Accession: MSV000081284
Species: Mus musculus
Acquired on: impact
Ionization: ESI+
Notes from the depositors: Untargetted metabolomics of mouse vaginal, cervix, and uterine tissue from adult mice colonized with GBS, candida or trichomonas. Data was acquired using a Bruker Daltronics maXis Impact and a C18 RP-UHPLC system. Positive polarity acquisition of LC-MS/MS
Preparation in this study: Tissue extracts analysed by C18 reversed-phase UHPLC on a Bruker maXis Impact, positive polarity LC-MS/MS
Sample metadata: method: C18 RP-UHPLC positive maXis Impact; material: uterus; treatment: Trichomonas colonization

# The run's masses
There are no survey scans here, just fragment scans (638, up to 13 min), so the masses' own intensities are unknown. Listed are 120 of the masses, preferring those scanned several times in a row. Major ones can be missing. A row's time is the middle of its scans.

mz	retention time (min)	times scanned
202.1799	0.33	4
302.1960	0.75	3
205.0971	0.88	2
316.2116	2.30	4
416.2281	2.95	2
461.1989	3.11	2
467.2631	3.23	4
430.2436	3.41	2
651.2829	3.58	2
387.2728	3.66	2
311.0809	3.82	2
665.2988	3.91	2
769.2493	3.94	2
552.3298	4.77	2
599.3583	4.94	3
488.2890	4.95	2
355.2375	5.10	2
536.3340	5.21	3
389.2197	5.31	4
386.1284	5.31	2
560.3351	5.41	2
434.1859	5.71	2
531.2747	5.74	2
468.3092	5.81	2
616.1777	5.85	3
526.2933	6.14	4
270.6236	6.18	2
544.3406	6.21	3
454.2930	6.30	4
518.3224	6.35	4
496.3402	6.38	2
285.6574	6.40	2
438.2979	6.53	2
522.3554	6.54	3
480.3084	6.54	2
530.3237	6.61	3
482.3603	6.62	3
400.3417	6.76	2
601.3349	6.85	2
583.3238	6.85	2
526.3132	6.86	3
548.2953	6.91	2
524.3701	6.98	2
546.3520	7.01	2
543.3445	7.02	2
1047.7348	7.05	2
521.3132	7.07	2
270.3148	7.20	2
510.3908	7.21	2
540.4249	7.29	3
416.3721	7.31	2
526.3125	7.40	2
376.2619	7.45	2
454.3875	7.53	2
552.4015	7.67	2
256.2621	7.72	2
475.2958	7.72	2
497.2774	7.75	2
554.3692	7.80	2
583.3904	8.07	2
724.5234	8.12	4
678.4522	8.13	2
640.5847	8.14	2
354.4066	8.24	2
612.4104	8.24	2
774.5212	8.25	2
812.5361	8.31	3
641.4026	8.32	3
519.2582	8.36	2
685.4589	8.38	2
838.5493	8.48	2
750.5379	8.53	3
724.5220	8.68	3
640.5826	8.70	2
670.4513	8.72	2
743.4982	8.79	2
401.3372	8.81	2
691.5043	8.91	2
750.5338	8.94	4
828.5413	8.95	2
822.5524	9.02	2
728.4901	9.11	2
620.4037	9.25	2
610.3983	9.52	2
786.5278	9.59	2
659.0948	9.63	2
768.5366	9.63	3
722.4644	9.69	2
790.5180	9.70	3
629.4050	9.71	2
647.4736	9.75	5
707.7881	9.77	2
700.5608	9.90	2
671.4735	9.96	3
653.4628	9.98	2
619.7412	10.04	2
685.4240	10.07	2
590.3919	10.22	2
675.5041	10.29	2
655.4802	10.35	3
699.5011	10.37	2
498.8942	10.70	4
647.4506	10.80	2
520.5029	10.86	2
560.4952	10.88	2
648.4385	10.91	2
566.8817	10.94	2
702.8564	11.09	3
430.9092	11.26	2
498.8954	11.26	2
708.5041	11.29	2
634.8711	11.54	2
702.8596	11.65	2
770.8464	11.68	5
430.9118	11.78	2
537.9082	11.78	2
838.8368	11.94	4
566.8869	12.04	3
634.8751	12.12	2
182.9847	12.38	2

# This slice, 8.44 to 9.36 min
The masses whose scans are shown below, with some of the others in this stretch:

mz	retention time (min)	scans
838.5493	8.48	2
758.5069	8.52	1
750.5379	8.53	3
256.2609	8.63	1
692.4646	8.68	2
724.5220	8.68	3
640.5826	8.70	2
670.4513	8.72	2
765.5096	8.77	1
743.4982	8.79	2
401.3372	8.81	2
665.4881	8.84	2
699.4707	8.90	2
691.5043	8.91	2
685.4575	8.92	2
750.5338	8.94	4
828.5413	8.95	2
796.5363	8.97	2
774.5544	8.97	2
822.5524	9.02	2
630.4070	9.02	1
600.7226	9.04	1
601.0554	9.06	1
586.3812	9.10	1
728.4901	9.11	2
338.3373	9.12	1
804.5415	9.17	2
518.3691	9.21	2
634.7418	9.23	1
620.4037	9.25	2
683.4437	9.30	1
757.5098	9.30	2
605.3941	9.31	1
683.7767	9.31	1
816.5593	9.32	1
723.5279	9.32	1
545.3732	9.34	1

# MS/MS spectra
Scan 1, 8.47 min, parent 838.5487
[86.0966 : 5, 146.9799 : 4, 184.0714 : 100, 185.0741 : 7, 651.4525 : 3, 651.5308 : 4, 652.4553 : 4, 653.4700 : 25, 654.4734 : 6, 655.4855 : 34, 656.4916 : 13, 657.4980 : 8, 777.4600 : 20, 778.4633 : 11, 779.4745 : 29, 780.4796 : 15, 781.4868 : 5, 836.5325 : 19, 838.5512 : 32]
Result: Losses from the precursor: C3H9N to 779.4745. By mass alone: 86.0966 C5H12N+. Formula: undetermined. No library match.

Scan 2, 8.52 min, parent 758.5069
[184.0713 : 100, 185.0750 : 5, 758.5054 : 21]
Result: Best ion formula, uncertain: C44H73NO7P+. A better scan would help confirm this.

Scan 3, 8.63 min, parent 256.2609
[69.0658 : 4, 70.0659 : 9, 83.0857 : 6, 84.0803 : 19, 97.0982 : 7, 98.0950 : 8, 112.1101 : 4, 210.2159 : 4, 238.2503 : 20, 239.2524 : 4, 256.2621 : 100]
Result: Losses from the precursor: H2O to 238.2503. Formula: undetermined. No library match.

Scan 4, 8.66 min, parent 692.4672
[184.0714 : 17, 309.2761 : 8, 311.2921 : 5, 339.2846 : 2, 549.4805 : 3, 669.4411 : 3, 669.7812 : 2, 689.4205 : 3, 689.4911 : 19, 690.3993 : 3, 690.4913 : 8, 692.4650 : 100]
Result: Best ion formula, uncertain: C39H67NO7P+. A better scan would help confirm this.

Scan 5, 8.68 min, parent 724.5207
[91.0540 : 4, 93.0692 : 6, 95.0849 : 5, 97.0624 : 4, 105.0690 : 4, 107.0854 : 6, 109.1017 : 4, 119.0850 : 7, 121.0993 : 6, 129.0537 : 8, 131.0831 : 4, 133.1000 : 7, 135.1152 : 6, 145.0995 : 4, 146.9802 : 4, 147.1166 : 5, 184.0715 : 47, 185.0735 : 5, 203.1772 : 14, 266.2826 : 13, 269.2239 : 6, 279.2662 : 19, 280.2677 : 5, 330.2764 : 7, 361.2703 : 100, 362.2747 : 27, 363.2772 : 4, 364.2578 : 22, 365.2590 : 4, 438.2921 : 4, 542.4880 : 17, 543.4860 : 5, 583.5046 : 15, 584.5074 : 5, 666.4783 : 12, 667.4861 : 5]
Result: Losses from the precursor: C2H8NO4P to 583.5046. By mass alone: 119.0850 C9H11+, 107.0854 C8H11+, 95.0849 C7H11+, 93.0692 C7H9+. Formula: undetermined. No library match.

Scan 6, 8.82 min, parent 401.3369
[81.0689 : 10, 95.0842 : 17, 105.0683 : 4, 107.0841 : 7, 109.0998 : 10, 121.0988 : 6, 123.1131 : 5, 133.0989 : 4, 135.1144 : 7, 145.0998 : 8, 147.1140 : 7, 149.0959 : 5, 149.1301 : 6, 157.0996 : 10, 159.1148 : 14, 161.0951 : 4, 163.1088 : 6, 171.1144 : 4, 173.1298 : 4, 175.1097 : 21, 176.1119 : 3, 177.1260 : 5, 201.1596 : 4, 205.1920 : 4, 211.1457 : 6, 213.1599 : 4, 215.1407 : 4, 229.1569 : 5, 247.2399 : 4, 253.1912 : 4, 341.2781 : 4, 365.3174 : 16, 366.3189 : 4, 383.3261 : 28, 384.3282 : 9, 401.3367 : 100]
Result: Best ion formula, uncertain: C22H45N2O4+. The call may need more than this one scan.

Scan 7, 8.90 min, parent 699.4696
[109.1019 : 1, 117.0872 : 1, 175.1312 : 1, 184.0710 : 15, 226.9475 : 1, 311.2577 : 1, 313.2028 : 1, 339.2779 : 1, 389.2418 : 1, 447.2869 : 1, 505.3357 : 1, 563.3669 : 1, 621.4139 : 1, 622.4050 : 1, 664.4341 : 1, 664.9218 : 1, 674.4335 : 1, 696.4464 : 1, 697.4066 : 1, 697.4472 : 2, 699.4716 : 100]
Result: Best ion formula, uncertain: C37H68N2O8P+. A better scan would help confirm this.

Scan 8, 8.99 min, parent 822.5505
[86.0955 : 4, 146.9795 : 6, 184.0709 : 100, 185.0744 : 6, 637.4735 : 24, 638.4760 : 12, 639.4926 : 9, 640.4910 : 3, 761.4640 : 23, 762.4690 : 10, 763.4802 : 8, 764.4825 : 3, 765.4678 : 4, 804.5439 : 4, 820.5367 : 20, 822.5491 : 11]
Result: Best ion formula, uncertain: C44H80NNaO9P+. The selected precursor is its M+2 isotope peak. Confidence 0.72.

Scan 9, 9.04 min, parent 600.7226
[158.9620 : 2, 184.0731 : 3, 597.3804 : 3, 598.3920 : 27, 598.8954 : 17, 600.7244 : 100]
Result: Likely inorganic or metal-containing ion. A better scan would help confirm this. Confidence 0.78.

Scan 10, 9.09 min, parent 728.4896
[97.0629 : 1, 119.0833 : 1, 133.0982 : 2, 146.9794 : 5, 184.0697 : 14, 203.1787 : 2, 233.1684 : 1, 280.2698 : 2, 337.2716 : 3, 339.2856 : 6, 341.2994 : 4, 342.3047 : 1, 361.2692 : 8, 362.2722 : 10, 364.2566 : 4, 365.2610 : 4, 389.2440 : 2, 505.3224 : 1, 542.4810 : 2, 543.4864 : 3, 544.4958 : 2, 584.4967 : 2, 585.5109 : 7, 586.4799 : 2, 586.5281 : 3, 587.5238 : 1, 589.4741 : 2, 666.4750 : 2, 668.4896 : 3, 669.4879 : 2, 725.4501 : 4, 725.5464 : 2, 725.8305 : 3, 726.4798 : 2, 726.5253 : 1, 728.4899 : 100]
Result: Best ion formula, uncertain: C39H71NO9P+. A better scan would help confirm this.

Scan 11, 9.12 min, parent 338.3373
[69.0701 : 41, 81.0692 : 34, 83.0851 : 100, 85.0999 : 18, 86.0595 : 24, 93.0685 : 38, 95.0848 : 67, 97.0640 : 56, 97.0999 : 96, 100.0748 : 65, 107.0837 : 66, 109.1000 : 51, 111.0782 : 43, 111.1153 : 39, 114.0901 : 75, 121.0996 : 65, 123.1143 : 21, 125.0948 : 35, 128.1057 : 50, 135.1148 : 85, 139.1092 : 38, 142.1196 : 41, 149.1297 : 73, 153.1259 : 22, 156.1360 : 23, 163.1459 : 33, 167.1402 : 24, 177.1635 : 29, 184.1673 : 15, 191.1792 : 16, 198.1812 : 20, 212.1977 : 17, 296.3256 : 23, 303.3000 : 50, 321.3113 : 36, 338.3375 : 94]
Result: Losses from the precursor: NH3 to 321.3113, H2O + NH3 to 303.3000, C2H2O to 296.3256. By mass alone: 95.0848 C7H11+, 86.0595 C4H8NO+, 83.0851 C6H11+, 81.0692 C6H9+, 69.0701 C5H9+. Formula: undetermined. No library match.

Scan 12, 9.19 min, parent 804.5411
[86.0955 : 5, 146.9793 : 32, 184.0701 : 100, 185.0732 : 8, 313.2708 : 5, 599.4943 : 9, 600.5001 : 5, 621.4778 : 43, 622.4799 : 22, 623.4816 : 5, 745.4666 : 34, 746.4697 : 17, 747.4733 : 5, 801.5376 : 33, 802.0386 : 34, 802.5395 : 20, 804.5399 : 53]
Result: Losses from the precursor: C3H9N to 745.4666. By mass alone: 86.0955 C5H12N+. Formula: undetermined. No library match.

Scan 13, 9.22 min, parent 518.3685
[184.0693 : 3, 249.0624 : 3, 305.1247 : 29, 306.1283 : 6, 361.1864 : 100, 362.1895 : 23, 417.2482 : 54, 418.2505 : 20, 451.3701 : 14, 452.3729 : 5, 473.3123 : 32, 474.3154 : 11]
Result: Losses from the precursor: C2H7N to 473.3123. Formula candidates: C27H52NO8+ 0.34. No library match.

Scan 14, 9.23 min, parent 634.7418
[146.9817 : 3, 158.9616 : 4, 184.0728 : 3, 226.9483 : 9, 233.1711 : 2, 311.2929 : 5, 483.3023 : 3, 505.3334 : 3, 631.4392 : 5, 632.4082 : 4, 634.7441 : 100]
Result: Likely inorganic or metal-containing ion. A better scan would help confirm this. Confidence 0.77.

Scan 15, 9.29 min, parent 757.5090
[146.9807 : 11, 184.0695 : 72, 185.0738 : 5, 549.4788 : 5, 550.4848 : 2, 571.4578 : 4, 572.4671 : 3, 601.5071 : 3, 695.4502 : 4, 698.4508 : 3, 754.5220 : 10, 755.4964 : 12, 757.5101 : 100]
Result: Tentatively the lipid PS O-34:5 (C40H70NO9P, [M+NH4]+). A better scan would help confirm this. Confidence 0.53.
Peak formulas, by exact mass: 757.5101 = precursor; 572.4671 = C36H62NO4+; 146.9807 = C3HNO6+•

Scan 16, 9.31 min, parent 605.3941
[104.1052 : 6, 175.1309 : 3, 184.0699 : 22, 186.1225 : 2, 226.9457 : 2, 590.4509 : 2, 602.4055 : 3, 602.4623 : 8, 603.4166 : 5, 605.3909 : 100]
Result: Best ion formula, uncertain: C30H58N2O8P+. A better scan would help confirm this.

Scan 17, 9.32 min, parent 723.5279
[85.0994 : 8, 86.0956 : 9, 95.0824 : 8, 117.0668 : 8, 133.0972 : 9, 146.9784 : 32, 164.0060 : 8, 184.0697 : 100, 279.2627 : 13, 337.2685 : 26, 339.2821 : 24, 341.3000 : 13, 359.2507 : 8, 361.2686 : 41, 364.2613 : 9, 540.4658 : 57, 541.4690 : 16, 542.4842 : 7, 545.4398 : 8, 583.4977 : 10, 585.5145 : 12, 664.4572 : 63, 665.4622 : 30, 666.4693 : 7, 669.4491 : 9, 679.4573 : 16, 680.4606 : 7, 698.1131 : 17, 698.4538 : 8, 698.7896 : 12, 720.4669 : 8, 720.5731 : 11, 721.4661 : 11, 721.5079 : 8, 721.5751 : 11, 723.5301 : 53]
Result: Losses from the precursor: C3H9N to 664.4572. By mass alone: 86.0956 C5H12N+. Formula: undetermined. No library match.

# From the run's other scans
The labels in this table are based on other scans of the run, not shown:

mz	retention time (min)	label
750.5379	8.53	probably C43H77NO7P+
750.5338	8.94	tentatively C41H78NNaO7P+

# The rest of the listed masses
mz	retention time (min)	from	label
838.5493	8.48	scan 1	unknown
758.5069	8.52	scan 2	tentatively C44H73NO7P+
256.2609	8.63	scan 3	unknown
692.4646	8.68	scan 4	tentatively C39H67NO7P+
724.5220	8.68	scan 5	unknown
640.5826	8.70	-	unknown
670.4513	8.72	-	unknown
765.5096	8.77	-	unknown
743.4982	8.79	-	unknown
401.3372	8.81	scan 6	tentatively C22H45N2O4+
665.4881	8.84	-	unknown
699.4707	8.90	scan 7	tentatively C37H68N2O8P+
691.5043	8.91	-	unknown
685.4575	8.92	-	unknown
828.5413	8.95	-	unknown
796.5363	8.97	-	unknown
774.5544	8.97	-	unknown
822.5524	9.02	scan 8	perhaps an isotope peak of C44H80NNaO9P+
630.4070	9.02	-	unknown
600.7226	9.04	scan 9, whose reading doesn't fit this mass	unknown
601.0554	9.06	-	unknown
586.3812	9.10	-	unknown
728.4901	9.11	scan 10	tentatively C39H71NO9P+
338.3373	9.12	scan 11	unknown
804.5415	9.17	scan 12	unknown
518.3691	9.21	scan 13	unknown
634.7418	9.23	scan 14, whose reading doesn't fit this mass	unknown
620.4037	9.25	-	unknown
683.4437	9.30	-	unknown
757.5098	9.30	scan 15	tentatively PS O-34:5, C40H70NO9P [M+NH4]+
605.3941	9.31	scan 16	tentatively C30H58N2O8P+
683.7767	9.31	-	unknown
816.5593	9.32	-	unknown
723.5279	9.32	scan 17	unknown
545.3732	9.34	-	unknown